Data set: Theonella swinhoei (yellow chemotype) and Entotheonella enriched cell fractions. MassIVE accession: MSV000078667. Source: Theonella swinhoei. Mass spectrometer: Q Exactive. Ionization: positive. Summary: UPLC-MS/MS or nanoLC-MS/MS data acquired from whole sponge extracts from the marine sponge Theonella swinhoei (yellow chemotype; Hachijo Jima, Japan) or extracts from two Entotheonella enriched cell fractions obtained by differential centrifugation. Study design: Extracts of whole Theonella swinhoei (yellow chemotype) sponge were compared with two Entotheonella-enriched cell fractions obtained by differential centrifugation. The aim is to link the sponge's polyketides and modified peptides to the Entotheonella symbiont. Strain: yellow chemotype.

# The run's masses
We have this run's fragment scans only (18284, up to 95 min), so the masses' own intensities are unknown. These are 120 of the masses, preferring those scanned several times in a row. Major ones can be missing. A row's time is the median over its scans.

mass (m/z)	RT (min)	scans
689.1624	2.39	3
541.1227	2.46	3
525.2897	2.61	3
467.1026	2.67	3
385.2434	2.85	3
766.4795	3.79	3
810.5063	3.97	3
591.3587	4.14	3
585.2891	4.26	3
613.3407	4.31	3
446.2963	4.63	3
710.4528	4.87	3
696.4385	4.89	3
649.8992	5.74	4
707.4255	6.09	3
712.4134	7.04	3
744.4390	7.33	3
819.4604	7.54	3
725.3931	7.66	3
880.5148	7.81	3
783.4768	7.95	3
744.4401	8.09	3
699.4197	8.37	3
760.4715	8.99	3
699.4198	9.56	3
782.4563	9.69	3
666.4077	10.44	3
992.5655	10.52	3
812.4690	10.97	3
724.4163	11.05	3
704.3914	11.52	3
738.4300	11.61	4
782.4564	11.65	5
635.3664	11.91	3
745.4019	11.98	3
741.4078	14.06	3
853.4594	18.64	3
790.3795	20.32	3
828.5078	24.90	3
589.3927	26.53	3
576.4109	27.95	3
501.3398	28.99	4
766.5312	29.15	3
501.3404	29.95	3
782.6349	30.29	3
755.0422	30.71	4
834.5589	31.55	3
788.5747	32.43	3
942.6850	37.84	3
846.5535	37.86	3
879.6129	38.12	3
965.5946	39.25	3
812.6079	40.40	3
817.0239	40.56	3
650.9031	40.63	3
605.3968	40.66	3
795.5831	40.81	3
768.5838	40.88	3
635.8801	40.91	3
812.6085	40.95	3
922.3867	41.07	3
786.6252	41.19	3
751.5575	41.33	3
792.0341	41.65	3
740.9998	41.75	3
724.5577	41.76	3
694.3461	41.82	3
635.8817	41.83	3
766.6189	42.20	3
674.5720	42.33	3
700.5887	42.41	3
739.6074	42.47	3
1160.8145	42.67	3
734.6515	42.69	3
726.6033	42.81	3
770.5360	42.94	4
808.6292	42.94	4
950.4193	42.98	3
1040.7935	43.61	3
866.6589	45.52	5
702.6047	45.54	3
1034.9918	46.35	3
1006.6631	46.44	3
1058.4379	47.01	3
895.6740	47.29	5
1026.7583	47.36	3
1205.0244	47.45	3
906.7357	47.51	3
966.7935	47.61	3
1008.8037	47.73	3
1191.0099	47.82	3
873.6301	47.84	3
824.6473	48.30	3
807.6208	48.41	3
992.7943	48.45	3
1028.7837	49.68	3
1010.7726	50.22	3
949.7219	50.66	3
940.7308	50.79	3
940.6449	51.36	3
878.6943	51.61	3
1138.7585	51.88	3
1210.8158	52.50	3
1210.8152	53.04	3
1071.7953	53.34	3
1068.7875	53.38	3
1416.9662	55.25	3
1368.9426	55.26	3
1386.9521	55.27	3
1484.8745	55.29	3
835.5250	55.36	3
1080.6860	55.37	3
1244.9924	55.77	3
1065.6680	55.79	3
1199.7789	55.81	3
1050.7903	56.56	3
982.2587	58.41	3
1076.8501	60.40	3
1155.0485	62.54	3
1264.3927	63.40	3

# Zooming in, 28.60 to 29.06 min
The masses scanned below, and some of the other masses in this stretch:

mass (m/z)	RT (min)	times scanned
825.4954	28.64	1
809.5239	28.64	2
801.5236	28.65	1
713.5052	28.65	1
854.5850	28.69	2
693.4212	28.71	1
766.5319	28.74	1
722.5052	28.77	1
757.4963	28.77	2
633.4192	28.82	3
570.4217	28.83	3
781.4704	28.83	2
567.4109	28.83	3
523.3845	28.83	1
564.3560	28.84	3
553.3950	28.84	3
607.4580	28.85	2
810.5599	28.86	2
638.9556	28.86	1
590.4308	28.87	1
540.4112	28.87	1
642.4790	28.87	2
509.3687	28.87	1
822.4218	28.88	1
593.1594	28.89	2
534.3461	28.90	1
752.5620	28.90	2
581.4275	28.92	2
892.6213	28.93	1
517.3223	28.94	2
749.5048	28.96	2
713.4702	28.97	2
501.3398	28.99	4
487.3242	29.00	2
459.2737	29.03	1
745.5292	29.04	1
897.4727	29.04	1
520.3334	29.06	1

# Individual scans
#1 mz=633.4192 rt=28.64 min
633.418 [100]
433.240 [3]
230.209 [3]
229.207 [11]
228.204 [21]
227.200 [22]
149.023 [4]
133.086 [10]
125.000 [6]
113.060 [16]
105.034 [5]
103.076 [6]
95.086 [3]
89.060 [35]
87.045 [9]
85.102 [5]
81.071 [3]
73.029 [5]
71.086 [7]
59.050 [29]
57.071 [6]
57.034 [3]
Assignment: [M+Na]+ of C31H62O11; a weak lead is CCCCCCCCCCCC(=O)OCCOCCOCCOCCOCCOCCOCCOCCOCCOC or something close to it. Another ion of the same compound would help confirm this.

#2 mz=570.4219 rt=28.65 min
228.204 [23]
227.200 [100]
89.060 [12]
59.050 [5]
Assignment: Assigned ions: 227.200 C14H27O2+, 89.060 C4H9O2+, 59.050 C3H7O+. [M+NH4]+ of C28H56O10; a weak lead is CCCCCCCCCCCC(=O)OCCOCCOCCOCCOCCOCCOCCOCCO or something close to it. Class: Fatty Acyls.

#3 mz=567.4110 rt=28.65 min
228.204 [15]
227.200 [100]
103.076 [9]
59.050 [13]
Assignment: Assigned ions: 227.200 C14H27O2+, 103.076 C5H11O2+, 59.050 C3H7O+. [M+H]+ of C29H58O10; a weak lead is CCCCCCCCCCCC(=O)OCCOCCOCCOCCOCCOCCOCCOCCOC or something close to it.

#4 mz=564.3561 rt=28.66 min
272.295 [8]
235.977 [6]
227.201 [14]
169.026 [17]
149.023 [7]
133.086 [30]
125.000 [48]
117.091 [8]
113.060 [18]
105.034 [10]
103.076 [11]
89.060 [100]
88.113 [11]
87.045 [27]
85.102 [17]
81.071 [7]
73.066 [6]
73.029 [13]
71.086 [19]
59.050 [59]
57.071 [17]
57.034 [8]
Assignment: C24H55NO11P+; most likely C24H51O11P as [M+NH4]+. No structure assigned.
Candidates for C24H51O11P [M+NH4]+, with the chance of each:
  CCCCCCCCCCOCCOCCOCCOCCOCCOCCOCCOP(=O)(O)O (in silico) (17%)
  other (83%)

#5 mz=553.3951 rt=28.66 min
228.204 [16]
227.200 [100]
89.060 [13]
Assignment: Fragments: 227.200 C14H27O2+, 89.060 C4H9O2+. Best ion formula, uncertain: C28H57O10+.

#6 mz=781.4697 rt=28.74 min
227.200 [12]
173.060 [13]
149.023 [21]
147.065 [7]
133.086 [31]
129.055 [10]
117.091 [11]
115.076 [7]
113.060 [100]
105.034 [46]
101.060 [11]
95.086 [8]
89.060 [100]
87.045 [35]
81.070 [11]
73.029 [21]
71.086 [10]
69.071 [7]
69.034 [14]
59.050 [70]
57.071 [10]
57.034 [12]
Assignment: [M+K]+ of C37H74O14; a weak lead is CCCCCCCCCCCC(=O)OCCOCCOCCOCCOCCOCCOCCOCCOCCOCCOCCOCCOC or something close to it. Class: Fatty Acyls. Another ion of the same compound would help confirm this.

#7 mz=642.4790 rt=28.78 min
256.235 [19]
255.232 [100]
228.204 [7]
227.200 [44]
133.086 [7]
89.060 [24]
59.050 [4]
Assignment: Fragment formulas: 255.232 C16H31O2+, 227.200 C14H27O2+. C32H68NO11+; most likely C32H64O11 as [M+NH4]+. No structure assigned.
Candidates for C32H64O11 [M+NH4]+, with the chance of each:
  CCCCCCCCCCCCCC(=O)OCCOCCOCCOCCOCCOCCOCCOCCOCCO (52%)
  other (48%)

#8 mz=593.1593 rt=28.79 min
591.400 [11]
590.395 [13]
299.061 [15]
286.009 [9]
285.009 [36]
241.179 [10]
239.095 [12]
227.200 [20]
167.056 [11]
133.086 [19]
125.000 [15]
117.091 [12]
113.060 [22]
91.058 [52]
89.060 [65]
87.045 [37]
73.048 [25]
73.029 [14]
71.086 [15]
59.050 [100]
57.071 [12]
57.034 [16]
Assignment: Likely siloxane background ion. This scan alone may not settle the call.

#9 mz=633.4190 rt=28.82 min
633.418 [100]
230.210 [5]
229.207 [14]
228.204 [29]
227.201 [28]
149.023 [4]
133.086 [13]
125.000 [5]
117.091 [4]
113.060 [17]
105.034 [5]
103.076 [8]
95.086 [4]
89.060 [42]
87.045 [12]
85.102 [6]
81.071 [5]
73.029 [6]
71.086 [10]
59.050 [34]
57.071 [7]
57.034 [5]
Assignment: [M+Na]+ of C31H62O11; a weak lead is CCCCCCCCCCCC(=O)OCCOCCOCCOCCOCCOCCOCCOCCOCCOC or something close to it. Another ion of the same compound would help confirm this.

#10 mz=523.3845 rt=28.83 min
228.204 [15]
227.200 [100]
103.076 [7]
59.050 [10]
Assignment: [M+H]+ of C27H54O9; a weak lead is CCCCCCCCCCCC(=O)OCCOCCOCCOCCOCCOCCOCCOC or something close to it.
Candidates for C27H54O9 [M+H]+, with the chance of each:
  CCCCCCCCCCCC(=O)OCCOCCOCCOCCOCCOCCOCCOC (39%)
  other (61%)

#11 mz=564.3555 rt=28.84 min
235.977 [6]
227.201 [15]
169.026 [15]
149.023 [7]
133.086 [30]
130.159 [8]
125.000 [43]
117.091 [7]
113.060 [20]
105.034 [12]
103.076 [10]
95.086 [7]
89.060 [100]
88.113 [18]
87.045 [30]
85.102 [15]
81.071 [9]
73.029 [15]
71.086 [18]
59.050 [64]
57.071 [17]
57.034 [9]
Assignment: Fragment formulas: 89.060 C4H9O2+, 59.050 C3H7O+. C24H55NO11P+; most likely C24H51O11P as [M+NH4]+. No structure assigned.
Candidates for C24H51O11P [M+NH4]+, with the chance of each:
  CCCCCCCCCCOCCOCCOCCOCCOCCOCCOCCOP(=O)(O)O (in silico) (17%)
  other (83%)

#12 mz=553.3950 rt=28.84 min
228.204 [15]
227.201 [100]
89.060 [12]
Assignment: Assigned ions: 227.201 C14H27O2+, 89.060 C4H9O2+. Best ion formula, uncertain: C28H57O10+.

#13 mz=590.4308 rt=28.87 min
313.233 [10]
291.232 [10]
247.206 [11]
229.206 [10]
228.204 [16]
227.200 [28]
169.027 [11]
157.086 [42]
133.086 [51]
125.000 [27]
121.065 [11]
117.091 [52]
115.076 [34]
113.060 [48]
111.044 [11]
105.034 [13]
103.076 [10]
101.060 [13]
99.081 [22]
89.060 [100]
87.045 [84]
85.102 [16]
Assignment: Fragments with one fitting formula: 89.060 C4H9O2+, 87.045 C4H7O2+, 85.102 C6H13+. Commonly read as 89.060 (polyethylene glycol unit), though other structures fit. No formula scored well. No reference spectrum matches.

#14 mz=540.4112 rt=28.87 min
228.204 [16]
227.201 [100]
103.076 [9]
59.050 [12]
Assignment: Assigned product ions: 227.201 C14H27O2+, 103.076 C5H11O2+, 59.050 C3H7O+. [M+NH4]+ of C27H54O9; a weak lead is CCCCCCCCCCCC(=O)OCCOCCOCCOCCOCCOCCOCCOC or something close to it.
Candidates for C27H54O9 [M+NH4]+, with the chance of each:
  CCCCCCCCCCCC(=O)OCCOCCOCCOCCOCCOCCOCCOC (41%)
  other (59%)

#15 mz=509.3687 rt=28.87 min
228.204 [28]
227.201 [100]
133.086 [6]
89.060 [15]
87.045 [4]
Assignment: Best ion formula, uncertain: C26H53O9+.

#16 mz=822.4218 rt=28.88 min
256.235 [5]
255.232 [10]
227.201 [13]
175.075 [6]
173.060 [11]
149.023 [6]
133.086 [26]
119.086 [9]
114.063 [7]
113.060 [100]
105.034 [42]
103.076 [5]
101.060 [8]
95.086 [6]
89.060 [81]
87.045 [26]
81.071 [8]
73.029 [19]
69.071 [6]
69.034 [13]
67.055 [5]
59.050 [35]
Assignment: Fragments with one fitting formula: 89.060 C4H9O2+, 87.045 C4H7O2+, 81.071 C6H9+, 73.029 C3H5O2+, 59.050 C3H7O+. Commonly read as 89.060 (polyethylene glycol unit), though other structures fit. No formula scored well. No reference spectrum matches.

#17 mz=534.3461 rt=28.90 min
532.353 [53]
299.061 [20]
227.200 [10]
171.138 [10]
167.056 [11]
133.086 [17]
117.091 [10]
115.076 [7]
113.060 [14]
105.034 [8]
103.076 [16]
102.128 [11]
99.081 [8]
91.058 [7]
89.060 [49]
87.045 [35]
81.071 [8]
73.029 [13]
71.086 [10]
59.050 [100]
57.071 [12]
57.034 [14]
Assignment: Fragments with one fitting formula: 89.060 C4H9O2+, 87.045 C4H7O2+, 73.029 C3H5O2+, 59.050 C3H7O+, 57.034 C3H5O+. Commonly read as 89.060 (polyethylene glycol unit), though other structures fit. No formula scored well. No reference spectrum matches.

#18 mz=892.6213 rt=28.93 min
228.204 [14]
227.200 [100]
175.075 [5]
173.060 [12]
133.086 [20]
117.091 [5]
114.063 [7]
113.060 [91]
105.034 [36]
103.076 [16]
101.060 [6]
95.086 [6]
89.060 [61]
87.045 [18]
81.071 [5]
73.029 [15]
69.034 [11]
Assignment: [M+NH4]+ of C43H86O17; a weak lead is CCCCCCCCCCCC(=O)OCCOCCOCCOCCOCCOCCOCCOCCOCCOCCOCCOCCOCCOCCOCCOC or something close to it.
Candidates for C43H86O17 [M+NH4]+, with the chance of each:
  CCCCCCCCCCCC(=O)OCCOCCOCCOCCOCCOCCOCCOCCOCCOCCOCCOCCOCCOCCOCCOC (41%)
  other (59%)

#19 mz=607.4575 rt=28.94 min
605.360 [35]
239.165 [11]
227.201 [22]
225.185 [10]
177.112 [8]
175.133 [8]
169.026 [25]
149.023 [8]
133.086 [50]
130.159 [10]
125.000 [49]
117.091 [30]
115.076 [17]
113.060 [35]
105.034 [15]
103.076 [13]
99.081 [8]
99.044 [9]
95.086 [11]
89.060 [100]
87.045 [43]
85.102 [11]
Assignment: Fragments with one fitting formula: 130.159 C8H20N+, 89.060 C4H9O2+, 87.045 C4H7O2+, 85.102 C6H13+. Commonly read as 89.060 (polyethylene glycol unit), though other structures fit. No formula scored well. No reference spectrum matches.

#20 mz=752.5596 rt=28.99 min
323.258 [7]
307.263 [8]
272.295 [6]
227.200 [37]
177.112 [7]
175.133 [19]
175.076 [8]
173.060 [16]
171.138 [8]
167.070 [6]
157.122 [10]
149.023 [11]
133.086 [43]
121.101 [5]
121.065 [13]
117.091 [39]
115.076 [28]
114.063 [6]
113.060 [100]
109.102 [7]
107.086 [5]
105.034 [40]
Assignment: Tentative formulas, best first: C43H79NO7P+ 0.27. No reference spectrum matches.

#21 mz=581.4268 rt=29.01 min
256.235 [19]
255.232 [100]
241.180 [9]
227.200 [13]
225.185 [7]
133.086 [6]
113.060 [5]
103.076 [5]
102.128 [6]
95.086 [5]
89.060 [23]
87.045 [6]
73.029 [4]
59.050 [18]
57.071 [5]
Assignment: Fragments with one fitting formula: 102.128 C6H16N+, 89.060 C4H9O2+, 87.045 C4H7O2+, 59.050 C3H7O+, 57.071 C4H9+. Commonly read as 89.060 (polyethylene glycol unit), though other structures fit. Tentative formulas, best first: C30H61O10+ 0.48; C31H57N4O6+ 0.09. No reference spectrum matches.

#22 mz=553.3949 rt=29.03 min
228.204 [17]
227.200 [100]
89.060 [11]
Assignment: Assigned product ions: 227.200 C14H27O2+, 89.060 C4H9O2+. Ion formula C28H57O10+; adduct and structure open.

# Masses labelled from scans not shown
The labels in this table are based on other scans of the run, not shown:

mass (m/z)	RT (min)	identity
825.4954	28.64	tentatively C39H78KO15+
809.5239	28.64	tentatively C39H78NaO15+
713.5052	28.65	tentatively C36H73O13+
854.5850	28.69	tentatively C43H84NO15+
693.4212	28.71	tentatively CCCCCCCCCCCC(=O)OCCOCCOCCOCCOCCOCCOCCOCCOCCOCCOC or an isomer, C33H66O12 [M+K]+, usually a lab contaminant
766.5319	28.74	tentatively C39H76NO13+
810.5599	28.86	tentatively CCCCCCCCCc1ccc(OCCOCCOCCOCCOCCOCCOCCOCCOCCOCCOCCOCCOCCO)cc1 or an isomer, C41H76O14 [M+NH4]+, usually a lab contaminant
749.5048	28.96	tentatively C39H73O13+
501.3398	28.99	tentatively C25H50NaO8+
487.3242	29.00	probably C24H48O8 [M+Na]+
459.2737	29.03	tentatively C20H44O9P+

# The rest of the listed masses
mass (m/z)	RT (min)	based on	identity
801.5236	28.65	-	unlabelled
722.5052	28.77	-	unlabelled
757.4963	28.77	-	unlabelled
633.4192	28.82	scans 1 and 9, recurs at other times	tentatively CCCCCCCCCCCC(=O)OCCOCCOCCOCCOCCOCCOCCOCCOCCOC or an isomer, C31H62O11 [M+Na]+, usually a lab contaminant (perhaps background, or a peak's tail)
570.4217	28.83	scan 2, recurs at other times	tentatively CCCCCCCCCCCC(=O)OCCOCCOCCOCCOCCOCCOCCOCCO or an isomer, C28H56O10 [M+NH4]+, usually a lab contaminant (perhaps background, or a peak's tail)
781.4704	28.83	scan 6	tentatively CCCCCCCCCCCC(=O)OCCOCCOCCOCCOCCOCCOCCOCCOCCOCCOCCOCCOC or an isomer, C37H74O14 [M+K]+, usually a lab contaminant
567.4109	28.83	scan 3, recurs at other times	tentatively CCCCCCCCCCCC(=O)OCCOCCOCCOCCOCCOCCOCCOCCOC or an isomer, C29H58O10 [M+H]+, usually a lab contaminant (perhaps background, or a peak's tail)
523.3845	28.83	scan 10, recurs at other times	tentatively CCCCCCCCCCCC(=O)OCCOCCOCCOCCOCCOCCOCCOC or an isomer, C27H54O9 [M+H]+, usually a lab contaminant (perhaps background, or a peak's tail)
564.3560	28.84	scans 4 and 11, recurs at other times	probably C24H51O11P [M+NH4]+ (perhaps background, or a peak's tail)
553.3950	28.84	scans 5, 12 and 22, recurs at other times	tentatively C28H57O10+ (perhaps background, or a peak's tail)
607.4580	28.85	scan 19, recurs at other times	unlabelled (perhaps background, or a peak's tail)
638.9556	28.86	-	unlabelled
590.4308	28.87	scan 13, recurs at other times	unlabelled (perhaps background, or a peak's tail)
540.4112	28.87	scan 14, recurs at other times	tentatively CCCCCCCCCCCC(=O)OCCOCCOCCOCCOCCOCCOCCOC or an isomer, C27H54O9 [M+NH4]+, usually a lab contaminant (perhaps background, or a peak's tail)
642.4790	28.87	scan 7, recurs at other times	probably C32H64O11 [M+NH4]+ (perhaps background, or a peak's tail)
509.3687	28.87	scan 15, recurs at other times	tentatively C26H53O9+ (perhaps background, or a peak's tail)
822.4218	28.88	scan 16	unlabelled
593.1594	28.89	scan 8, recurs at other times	probably a siloxane background ion (perhaps background, or a peak's tail)
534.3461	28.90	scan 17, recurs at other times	unlabelled (perhaps background, or a peak's tail)
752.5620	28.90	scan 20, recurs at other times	unlabelled (perhaps background, or a peak's tail)
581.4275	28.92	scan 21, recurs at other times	unlabelled (perhaps background, or a peak's tail)
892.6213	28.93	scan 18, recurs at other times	tentatively CCCCCCCCCCCC(=O)OCCOCCOCCOCCOCCOCCOCCOCCOCCOCCOCCOCCOCCOCCOCCOC or an isomer, C43H86O17 [M+NH4]+, usually a lab contaminant (perhaps background, or a peak's tail)
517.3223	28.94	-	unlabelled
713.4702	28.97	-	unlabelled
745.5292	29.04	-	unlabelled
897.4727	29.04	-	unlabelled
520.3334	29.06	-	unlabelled